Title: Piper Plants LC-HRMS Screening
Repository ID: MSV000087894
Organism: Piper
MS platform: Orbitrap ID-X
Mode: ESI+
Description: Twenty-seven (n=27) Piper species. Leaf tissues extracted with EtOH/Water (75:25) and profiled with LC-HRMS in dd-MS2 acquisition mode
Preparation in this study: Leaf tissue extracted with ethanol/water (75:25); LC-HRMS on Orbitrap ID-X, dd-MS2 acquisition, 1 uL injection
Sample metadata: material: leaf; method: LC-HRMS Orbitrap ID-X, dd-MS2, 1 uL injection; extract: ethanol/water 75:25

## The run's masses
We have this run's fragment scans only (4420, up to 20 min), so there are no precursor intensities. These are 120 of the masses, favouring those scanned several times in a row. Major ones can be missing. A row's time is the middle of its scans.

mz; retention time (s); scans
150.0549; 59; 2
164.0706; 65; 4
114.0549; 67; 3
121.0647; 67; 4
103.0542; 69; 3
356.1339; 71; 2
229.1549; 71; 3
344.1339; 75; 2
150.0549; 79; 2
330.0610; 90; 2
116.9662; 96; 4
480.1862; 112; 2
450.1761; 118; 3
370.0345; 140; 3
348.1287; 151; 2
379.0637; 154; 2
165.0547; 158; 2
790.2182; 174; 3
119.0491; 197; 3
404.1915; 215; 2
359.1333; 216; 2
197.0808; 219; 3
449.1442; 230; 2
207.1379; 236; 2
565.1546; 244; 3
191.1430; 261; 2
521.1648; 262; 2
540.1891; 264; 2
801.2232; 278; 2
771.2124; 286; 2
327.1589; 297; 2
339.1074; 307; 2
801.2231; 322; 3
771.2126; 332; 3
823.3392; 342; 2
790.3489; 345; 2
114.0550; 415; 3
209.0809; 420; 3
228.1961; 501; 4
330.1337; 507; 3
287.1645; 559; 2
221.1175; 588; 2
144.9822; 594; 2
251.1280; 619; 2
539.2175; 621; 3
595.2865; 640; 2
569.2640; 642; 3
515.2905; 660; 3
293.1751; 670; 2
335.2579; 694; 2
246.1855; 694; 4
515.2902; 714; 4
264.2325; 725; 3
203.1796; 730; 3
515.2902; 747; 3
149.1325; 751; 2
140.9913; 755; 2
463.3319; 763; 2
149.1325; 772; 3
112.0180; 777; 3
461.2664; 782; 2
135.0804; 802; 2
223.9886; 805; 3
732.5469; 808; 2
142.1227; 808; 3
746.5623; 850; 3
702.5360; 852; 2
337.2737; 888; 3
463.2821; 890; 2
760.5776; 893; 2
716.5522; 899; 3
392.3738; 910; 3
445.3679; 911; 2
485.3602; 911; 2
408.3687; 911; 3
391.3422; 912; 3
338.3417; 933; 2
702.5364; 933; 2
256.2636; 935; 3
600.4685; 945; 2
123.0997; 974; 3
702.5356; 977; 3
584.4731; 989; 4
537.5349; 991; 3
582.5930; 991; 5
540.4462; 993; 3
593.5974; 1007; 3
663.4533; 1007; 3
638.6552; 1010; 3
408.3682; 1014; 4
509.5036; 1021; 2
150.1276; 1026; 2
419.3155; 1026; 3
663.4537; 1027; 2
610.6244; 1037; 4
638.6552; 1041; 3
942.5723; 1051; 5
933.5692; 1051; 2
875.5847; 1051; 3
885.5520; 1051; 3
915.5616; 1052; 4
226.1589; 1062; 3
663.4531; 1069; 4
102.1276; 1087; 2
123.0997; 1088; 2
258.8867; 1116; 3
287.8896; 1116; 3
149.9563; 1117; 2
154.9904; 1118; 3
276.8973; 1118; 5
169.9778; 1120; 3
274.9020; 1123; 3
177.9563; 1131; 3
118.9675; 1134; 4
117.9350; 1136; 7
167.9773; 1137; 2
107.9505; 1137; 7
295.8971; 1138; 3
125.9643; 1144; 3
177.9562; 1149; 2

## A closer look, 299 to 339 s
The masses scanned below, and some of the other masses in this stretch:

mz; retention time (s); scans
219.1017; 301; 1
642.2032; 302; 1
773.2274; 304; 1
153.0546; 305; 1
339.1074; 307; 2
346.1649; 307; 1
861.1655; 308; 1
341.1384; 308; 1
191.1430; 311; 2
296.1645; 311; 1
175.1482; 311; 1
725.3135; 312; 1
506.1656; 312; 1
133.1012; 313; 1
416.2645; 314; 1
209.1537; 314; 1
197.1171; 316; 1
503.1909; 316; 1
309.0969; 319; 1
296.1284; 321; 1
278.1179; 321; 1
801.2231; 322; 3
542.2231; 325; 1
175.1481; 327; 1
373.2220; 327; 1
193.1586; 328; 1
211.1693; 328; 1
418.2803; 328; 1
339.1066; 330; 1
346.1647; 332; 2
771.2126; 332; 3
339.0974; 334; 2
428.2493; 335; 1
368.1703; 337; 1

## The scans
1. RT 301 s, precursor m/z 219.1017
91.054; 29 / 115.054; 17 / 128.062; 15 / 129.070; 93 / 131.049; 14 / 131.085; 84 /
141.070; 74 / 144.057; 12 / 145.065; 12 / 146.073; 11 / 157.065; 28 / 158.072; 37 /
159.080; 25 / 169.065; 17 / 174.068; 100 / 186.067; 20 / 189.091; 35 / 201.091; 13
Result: Composition C13H15O3+; not identified further. Confidence 1.00.
Assigned peaks:
- 201.091: C13H13O2+ (loss of H2O)
- 189.091: C12H13O2+ (loss of CH2O)
- 186.067: C12H10O2+•
- 174.068: C11H10O2+•
- 169.065: C12H9O+
- 159.080: C11H11O+ (loss of C2H4O2)
- 158.072: C11H10O+•
- 157.065: C11H9O+ (loss of C2H6O2)
- 146.073: C10H10O+•
- 145.065: C10H9O+ (loss of C3H6O2)
- 144.057: C10H8O+•
- 141.070: C11H9+ (loss of C2H6O3)
- 131.085: C10H11+ (loss of C3H4O3)
- 131.049: C9H7O+ (loss of C4H8O2)
- 129.070: C10H9+ (loss of C3H6O3)
- 128.062: C10H8+•
- 115.054: C9H7+
- 91.054: C7H7+

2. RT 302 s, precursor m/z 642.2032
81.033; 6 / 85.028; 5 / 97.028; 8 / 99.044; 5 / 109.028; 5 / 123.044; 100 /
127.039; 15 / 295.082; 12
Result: C28H36NO16+; most likely C28H32O16 as [M+NH4]+. No structure assigned. Confidence 0.88.
Assigned peaks:
- 295.082: C17H13NO4+•
- 127.039: C6H7O3+
- 123.044: C7H7O2+
- 109.028: C6H5O2+
- 99.044: C5H7O2+
- 97.028: C5H5O2+
- 85.028: C4H5O2+
- 81.033: C5H5O+

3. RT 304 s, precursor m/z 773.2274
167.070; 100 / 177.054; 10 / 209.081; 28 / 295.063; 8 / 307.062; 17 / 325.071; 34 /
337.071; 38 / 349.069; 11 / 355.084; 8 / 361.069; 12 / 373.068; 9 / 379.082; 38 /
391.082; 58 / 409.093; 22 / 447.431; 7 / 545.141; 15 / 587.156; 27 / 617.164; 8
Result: C37H41O18+; most likely C37H40O18 as [M+H]+. No structure assigned. Confidence 1.00. Class: Flavonoids.
Candidates for C37H40O18 [M+H]+, with the chance of each:
- COc1cc(CCC(=O)OC2C(c3c(O)c(C4OC(CO)C(O)C(O)C4O)c(O)c4c(=O)cc(-c5ccc(O)cc5)oc34)OCC(O)C2O)cc(OC)c1O (in silico), p=10%
- COc1cc(CCC(=O)OC2C(c3c(O)c(C4OC(CO)C(O)C(O)C4O)c4oc(-c5ccc(O)cc5)cc(=O)c4c3O)OCC(O)C2O)cc(OC)c1O (in silico), p=3%
- none of these, p=87%
Assigned peaks:
- 545.141: C30H25O10+
- 409.093: C22H17O8+
- 391.082: C22H15O7+
- 379.082: C21H15O7+
- 361.069: C21H13O6+
- 337.071: C19H13O6+
- 325.071: C18H13O6+
- 209.081: C11H13O4+
- 177.054: C10H9O3+
- 167.070: C9H11O3+

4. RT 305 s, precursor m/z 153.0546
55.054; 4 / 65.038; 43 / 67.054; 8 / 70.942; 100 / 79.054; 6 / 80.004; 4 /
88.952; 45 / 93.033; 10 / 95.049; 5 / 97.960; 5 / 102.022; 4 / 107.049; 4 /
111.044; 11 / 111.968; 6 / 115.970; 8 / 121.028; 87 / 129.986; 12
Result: Composition C8H9O3+; not identified further. Much of the strong signal is not assigned to this ion.

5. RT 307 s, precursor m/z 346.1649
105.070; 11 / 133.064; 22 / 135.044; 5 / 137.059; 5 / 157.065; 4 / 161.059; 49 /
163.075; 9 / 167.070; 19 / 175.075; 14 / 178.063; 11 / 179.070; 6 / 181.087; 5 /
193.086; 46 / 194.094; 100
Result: Composition C19H24NO5+; not identified further. Confidence 0.98.
Assigned peaks:
- 194.094: C11H14O3+•
- 193.086: C11H13O3+
- 181.087: C10H13O3+
- 179.070: C10H11O3+
- 178.063: C10H10O3+•
- 175.075: C11H11O2+
- 167.070: C9H11O3+
- 163.075: C10H11O2+
- 161.059: C10H9O2+
- 157.065: C11H9O+
- 137.059: C8H9O2+
- 135.044: C8H7O2+
- 133.064: C9H9O+
- 105.070: C8H9+

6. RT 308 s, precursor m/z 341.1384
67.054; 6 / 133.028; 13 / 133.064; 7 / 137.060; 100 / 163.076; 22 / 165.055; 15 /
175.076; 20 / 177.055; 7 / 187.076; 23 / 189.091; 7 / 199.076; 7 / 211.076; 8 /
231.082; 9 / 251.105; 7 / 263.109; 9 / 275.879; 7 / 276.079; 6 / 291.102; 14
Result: Composition C20H21O5+; not identified further. Confidence 1.00.
Assigned peaks:
- 291.102: C19H15O3+
- 251.105: C17H15O2+ (loss of C3H6O3)
- 211.076: C14H11O2+
- 199.076: C13H11O2+
- 189.091: C12H13O2+
- 187.076: C12H11O2+
- 177.055: C10H9O3+
- 175.076: C11H11O2+
- 165.055: C9H9O3+
- 163.076: C10H11O2+
- 137.060: C8H9O2+
- 133.064: C9H9O+
- 133.028: C8H5O2+
- 67.054: C5H7+

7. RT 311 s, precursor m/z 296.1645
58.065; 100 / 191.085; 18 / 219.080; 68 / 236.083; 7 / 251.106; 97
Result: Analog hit: Magnoflorine | COc1ccc2c(c1O)-c1c(O)c(OC)cc3c1C(C2)[N+](C)(C)CC3 | [M]+ | delta -46.0055 | -CH2O2. 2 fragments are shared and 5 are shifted. Ion formula C19H22NO2+. The link is tentative.
Assigned peaks:
- 251.106: C17H15O2+ (loss of C2H7N)
- 219.080: C16H11O+
- 191.085: C15H11+
- 58.065: C3H8N+

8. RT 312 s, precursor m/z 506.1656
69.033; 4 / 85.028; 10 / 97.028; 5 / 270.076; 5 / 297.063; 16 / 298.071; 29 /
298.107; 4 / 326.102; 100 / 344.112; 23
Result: Composition C24H28NO11+; not identified further. Confidence 0.94.
Assigned peaks:
- 344.112: C18H18NO6+
- 326.102: C18H16NO5+
- 298.107: C17H16NO4+
- 298.071: C16H12NO5+
- 297.063: C16H11NO5+•
- 270.076: C15H12NO4+
- 97.028: C5H5O2+
- 85.028: C4H5O2+
- 69.033: C4H5O+

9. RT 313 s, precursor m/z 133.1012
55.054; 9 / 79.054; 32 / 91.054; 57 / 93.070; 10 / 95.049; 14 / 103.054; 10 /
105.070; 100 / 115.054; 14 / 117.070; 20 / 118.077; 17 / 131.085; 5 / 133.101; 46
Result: Composition C10H13+; not identified further. Confidence 1.00. Class: Benzene and substituted derivatives.
Assigned peaks:
- 133.101: C10H13+ precursor
- 118.077: C9H10+•
- 117.070: C9H9+ (loss of CH4)
- 105.070: C8H9+ (loss of C2H4)
- 103.054: C8H7+ (loss of C2H6)
- 93.070: C7H9+ (loss of C3H4)
- 91.054: C7H7+ (loss of C3H6)
- 79.054: C6H7+ (loss of C4H6)
- 55.054: C4H7+ (loss of C6H6)

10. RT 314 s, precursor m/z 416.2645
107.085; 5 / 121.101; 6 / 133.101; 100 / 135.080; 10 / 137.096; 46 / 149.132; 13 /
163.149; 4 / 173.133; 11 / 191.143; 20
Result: C21H38NO7+; most likely C21H34O7 as [M+NH4]+. No structure assigned. Confidence 0.71.
Assigned peaks:
- 191.143: C13H19O+
- 173.133: C13H17+
- 149.132: C11H17+
- 137.096: C9H13O+
- 135.080: C9H11O+
- 133.101: C10H13+
- 121.101: C9H13+
- 107.085: C8H11+

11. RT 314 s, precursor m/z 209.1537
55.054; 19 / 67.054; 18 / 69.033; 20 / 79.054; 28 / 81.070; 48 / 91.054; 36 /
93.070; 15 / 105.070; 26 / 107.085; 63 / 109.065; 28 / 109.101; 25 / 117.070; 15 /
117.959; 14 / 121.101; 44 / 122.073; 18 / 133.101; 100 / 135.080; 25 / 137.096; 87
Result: Composition C13H21O2+; not identified further. Confidence 1.00.
Candidates for C13H20O2 [M+H]+, with the chance of each:
- CC1=CC(=O)CC(C)(C)C1C=CC(C)O, p=35%
- none of these, p=65%
Assigned peaks:
- 137.096: C9H13O+ (loss of C4H8O)
- 135.080: C9H11O+ (loss of C4H10O)
- 133.101: C10H13+ (loss of C3H8O2)
- 122.073: C8H10O+•
- 121.101: C9H13+ (loss of C4H8O2)
- 109.101: C8H13+
- 109.065: C7H9O+
- 107.085: C8H11+
- 105.070: C8H9+
- 93.070: C7H9+
- 91.054: C7H7+
- 81.070: C6H9+
- 79.054: C6H7+
- 69.033: C4H5O+
- 67.054: C5H7+
- 55.054: C4H7+

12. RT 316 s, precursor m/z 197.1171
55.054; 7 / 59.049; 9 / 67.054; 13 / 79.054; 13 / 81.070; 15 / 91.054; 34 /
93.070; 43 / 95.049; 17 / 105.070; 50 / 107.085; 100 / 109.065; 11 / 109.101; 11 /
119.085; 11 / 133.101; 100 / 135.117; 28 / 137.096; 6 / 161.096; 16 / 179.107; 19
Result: C11H17O3+; most likely C11H16O3 as [M+H]+. No structure assigned. Confidence 0.95.
Candidates for C11H16O3 [M+H]+, with the chance of each:
- Loliolide, CC1(C)CC(O)CC2(C)OC(=O)C=C12, p=28%
- 9-ethyl-8-hydroxy-4-oxatricyclo[5.2.1.02,6]decan-3-one, CCC1C(O)C2CC1C1C(=O)OCC21, p=9%
- 8-hydroxy-5,5-dimethyl-4-oxatricyclo[5.2.1.02,6]decan-3-one, CC1(C)OC(=O)C2C3CC(O)C(C3)C21, p=7%
- 8-ethyl-9-hydroxy-4-oxatricyclo[5.2.1.02,6]decan-3-one, CCC1C(O)C2CC1C1COC(=O)C21, p=6%
- none of these, p=50%
Assigned peaks:
- 179.107: C11H15O2+ (loss of H2O)
- 161.096: C11H13O+ (loss of 2 H2O)
- 137.096: C9H13O+ (loss of C2H4O2)
- 135.117: C10H15+ (loss of CH2O3)
- 133.101: C10H13+ (loss of CH2O2 + H2O)
- 119.085: C9H11+ (loss of C2H6O3)
- 109.101: C8H13+ (loss of C3H4O3)
- 109.065: C7H9O+ (loss of C4H8O2)
- 107.085: C8H11+ (loss of C3H6O3)
- 105.070: C8H9+ (loss of C3H8O3)
- 95.049: C6H7O+
- 93.070: C7H9+
- 91.054: C7H7+
- 81.070: C6H9+
- 79.054: C6H7+
- 67.054: C5H7+
- 59.049: C3H7O+
- 55.054: C4H7+

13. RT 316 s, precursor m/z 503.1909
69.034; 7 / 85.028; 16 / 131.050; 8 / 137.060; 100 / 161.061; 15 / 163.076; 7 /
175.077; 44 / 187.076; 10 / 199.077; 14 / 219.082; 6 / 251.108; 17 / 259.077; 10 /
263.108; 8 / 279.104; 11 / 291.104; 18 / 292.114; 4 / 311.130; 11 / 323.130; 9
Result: By mass alone: 85.028 C4H5O2+, 69.034 C4H5O+.

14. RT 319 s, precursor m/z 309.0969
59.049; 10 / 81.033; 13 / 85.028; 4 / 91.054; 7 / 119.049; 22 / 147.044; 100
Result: Composition C15H17O7+; not identified further. Confidence 1.00. Class: Cinnamic acids and derivatives.
Assigned peaks:
- 147.044: C9H7O2+
- 119.049: C8H7O+
- 91.054: C7H7+
- 85.028: C4H5O2+
- 81.033: C5H5O+
- 59.049: C3H7O+

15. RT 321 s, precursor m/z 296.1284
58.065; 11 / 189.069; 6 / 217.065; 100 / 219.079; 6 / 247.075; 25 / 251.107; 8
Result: Formula C18H17NO3 ([M+H]+), rings plus double bonds: 11. No structure assigned.
Assigned peaks:
- 251.107: C17H15O2+ (loss of CH3NO)
- 247.075: C17H11O2+
- 219.079: C16H11O+ (loss of C2H7NO2)
- 217.065: C16H9O+
- 189.069: C15H9+
- 58.065: C3H8N+

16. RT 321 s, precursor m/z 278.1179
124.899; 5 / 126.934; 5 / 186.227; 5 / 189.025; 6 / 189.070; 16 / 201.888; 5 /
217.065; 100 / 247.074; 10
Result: Tentative formulas, best first: C18H16NO2+, score 0.79. The first would be C18H15NO2 as [M+H]+. Under C18H16NO2+: fragments: 247.074 C17H11O2+, 217.065 C16H9O+, 189.070 C15H9+. Neutral losses: CH5N to 247.074.

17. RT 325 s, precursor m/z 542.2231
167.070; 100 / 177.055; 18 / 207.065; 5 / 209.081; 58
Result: C25H36NO12+; most likely C25H32O12 as [M+NH4]+. No structure assigned. Confidence 0.98.
Assigned peaks:
- 209.081: C11H13O4+
- 207.065: C11H11O4+
- 177.055: C10H9O3+
- 167.070: C9H11O3+

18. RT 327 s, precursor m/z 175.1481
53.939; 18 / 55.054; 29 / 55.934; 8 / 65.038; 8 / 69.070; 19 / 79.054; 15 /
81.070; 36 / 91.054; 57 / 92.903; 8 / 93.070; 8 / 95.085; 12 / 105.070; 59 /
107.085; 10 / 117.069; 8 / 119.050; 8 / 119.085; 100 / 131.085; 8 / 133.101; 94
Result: Composition C13H19+; not identified further. Possibly formed in the source. Confidence 1.00.
Assigned peaks:
- 133.101: C10H13+ (loss of C3H6)
- 131.085: C10H11+ (loss of C3H8)
- 119.085: C9H11+ (loss of C4H8)
- 117.069: C9H9+ (loss of C4H10)
- 107.085: C8H11+ (loss of C5H8)
- 105.070: C8H9+ (loss of C5H10)
- 95.085: C7H11+ (loss of C6H8)
- 93.070: C7H9+ (loss of C6H10)
- 91.054: C7H7+ (loss of C6H12)
- 81.070: C6H9+ (loss of C7H10)
- 79.054: C6H7+ (loss of C7H12)
- 69.070: C5H9+
- 65.038: C5H5+
- 55.054: C4H7+

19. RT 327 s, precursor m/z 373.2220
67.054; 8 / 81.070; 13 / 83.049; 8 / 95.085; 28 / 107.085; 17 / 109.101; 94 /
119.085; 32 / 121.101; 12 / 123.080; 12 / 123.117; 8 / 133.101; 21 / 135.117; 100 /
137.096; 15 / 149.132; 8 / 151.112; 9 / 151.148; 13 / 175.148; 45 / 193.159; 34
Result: C19H33O7+; most likely C19H32O7 as [M+H]+. No structure assigned. Confidence 0.97. Class: Fatty Acyls.
Candidates for C19H32O7 [M+H]+, with the chance of each:
- CC1=CC(=O)CC(C)(C)C1CCC(C)OC1OC(CO)C(O)C(O)C1O, p=12%
- none of these, p=88%
Assigned peaks:
- 193.159: C13H21O+
- 175.148: C13H19+
- 151.148: C11H19+
- 151.112: C10H15O+
- 149.132: C11H17+
- 137.096: C9H13O+
- 135.117: C10H15+
- 133.101: C10H13+
- 123.117: C9H15+
- 123.080: C8H11O+
- 121.101: C9H13+
- 119.085: C9H11+
- 109.101: C8H13+
- 107.085: C8H11+
- 95.085: C7H11+
- 83.049: C5H7O+
- 81.070: C6H9+
- 67.054: C5H7+

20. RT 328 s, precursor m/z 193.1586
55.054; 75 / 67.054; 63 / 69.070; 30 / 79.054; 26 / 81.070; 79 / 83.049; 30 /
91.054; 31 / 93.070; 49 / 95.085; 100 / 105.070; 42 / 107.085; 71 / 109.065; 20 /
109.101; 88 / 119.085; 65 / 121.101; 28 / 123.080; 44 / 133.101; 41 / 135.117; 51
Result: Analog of b-Caryophyllene oxide (C=C1CCC2OC2(C)CCC2C1CC2(C)C); mass difference -28.0313, -C2H4. 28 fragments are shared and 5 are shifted. So [M+H]+ of C13H20O.
Assigned peaks:
- 135.117: C10H15+ (loss of C3H6O)
- 133.101: C10H13+ (loss of C3H8O)
- 123.080: C8H11O+ (loss of C5H10)
- 121.101: C9H13+ (loss of C4H8O)
- 119.085: C9H11+ (loss of C4H10O)
- 109.101: C8H13+ (loss of C5H8O)
- 109.065: C7H9O+ (loss of C6H12)
- 107.085: C8H11+ (loss of C5H10O)
- 105.070: C8H9+ (loss of C5H12O)
- 95.085: C7H11+ (loss of C6H10O)
- 93.070: C7H9+
- 91.054: C7H7+
- 83.049: C5H7O+
- 81.070: C6H9+
- 79.054: C6H7+
- 69.070: C5H9+
- 67.054: C5H7+
- 55.054: C4H7+

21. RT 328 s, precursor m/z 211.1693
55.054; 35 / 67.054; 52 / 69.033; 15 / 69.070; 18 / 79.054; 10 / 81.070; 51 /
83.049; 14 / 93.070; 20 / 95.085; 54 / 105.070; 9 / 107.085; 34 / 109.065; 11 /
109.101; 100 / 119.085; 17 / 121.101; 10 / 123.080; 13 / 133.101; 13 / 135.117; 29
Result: Likely the lipid FA 13:1;O (C13H24O3, [M+H-H2O]+). Confidence 0.72.
Assigned peaks:
- 135.117: C10H15+ (loss of C3H8O2)
- 133.101: C10H13+
- 123.080: C8H11O+ (loss of C5H12O)
- 121.101: C9H13+ (loss of C4H10O2)
- 109.101: C8H13+
- 109.065: C7H9O+
- 107.085: C8H11+
- 105.070: C8H9+
- 95.085: C7H11+
- 93.070: C7H9+
- 83.049: C5H7O+
- 81.070: C6H9+
- 79.054: C6H7+
- 69.070: C5H9+
- 69.033: C4H5O+
- 67.054: C5H7+
- 55.054: C4H7+

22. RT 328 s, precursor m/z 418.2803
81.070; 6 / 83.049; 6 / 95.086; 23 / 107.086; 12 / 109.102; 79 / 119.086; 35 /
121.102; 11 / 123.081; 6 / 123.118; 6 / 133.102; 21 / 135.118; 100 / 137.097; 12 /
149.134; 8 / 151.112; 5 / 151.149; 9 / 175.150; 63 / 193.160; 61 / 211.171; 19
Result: By mass alone: 121.102 C9H13+, 95.086 C7H11+, 83.049 C5H7O+, 81.070 C6H9+.

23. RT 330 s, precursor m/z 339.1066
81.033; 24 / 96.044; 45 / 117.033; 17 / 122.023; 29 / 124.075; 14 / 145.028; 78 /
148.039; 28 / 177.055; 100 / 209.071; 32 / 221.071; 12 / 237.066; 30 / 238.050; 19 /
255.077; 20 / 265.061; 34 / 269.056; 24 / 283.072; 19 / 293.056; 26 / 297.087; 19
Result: Best ion formula, uncertain: C16H19O8+. A better scan would help confirm this. Much of the strong signal is not assigned to this ion.

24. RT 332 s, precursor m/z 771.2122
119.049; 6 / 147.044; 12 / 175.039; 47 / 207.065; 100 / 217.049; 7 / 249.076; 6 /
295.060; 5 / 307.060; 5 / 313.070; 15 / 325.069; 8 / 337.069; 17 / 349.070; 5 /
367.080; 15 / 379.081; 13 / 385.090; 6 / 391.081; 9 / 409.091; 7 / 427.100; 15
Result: Composition C37H39O18+; not identified further. Confidence 1.00. Class: Flavonoids.
Assigned peaks:
- 427.100: C22H19O9+
- 409.091: C22H17O8+
- 391.081: C22H15O7+
- 385.090: C20H17O8+
- 379.081: C21H15O7+
- 367.080: C20H15O7+
- 349.070: C20H13O6+
- 337.069: C19H13O6+
- 325.069: C18H13O6+
- 313.070: C17H13O6+
- 307.060: C18H11O5+
- 295.060: C17H11O5+
- 249.076: C13H13O5+
- 217.049: C12H9O4+
- 207.065: C11H11O4+
- 175.039: C10H7O3+
- 147.044: C9H7O2+
- 119.049: C8H7O+

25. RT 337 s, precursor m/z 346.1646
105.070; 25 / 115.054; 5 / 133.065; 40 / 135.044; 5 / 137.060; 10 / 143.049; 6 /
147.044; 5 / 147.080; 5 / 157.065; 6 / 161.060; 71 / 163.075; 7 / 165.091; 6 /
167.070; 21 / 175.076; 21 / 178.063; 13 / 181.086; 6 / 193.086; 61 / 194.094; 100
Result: Composition C19H24NO5+; not identified further. Confidence 0.98.
Assigned peaks:
- 194.094: C11H14O3+•
- 193.086: C11H13O3+
- 181.086: C10H13O3+
- 178.063: C10H10O3+•
- 175.076: C11H11O2+
- 167.070: C9H11O3+
- 165.091: C10H13O2+
- 163.075: C10H11O2+
- 161.060: C10H9O2+
- 157.065: C11H9O+
- 147.080: C10H11O+
- 147.044: C9H7O2+
- 143.049: C10H7O+
- 137.060: C8H9O2+
- 135.044: C8H7O2+
- 133.065: C9H9O+
- 115.054: C9H7+
- 105.070: C8H9+

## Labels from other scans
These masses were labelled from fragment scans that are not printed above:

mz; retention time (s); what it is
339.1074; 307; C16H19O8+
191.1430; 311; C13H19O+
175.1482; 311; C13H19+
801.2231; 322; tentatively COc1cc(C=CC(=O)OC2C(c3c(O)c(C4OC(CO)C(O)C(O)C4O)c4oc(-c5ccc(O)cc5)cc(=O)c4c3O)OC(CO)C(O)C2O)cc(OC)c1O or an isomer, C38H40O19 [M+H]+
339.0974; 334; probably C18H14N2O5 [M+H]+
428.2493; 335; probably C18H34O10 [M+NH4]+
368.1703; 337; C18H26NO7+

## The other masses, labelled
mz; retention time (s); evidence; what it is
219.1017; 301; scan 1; C13H15O3+
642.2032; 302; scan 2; probably C28H32O16 [M+NH4]+
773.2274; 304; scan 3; probably C37H40O18 [M+H]+
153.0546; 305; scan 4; probably C8H9O3+ (the spectrum may be mixed)
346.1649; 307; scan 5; C19H24NO5+
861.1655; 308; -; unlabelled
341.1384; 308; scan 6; C20H21O5+
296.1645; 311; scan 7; C19H22NO2+
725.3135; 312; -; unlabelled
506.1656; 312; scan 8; C24H28NO11+
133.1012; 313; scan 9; C10H13+
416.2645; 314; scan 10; probably C21H34O7 [M+NH4]+
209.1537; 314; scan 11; C13H21O2+
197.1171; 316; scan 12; probably C11H16O3 [M+H]+
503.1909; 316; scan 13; unlabelled
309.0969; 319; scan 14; C15H17O7+
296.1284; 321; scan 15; probably C18H17NO3 [M+H]+
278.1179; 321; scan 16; unlabelled
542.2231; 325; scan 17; probably C25H32O12 [M+NH4]+
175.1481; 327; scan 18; C13H19+
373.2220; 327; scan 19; probably C19H32O7 [M+H]+
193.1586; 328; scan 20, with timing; probably [M+H-2H2O]+ of the molecule that gives 211.1693 (likely FA 13:1;O)
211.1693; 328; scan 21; likely FA 13:1;O, C13H24O3 [M+H-H2O]+
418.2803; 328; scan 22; unlabelled
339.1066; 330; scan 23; tentatively C16H19O8+ (the spectrum may be mixed)
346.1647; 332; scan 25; C19H24NO5+
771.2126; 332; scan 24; C37H39O18+

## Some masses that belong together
- At 328 s, 2 masses probably come from one molecule, likely FA 13:1;O (C13H24O3): 211.1693 [M+H-H2O]+ and 193.1586 [M+H-2H2O]+.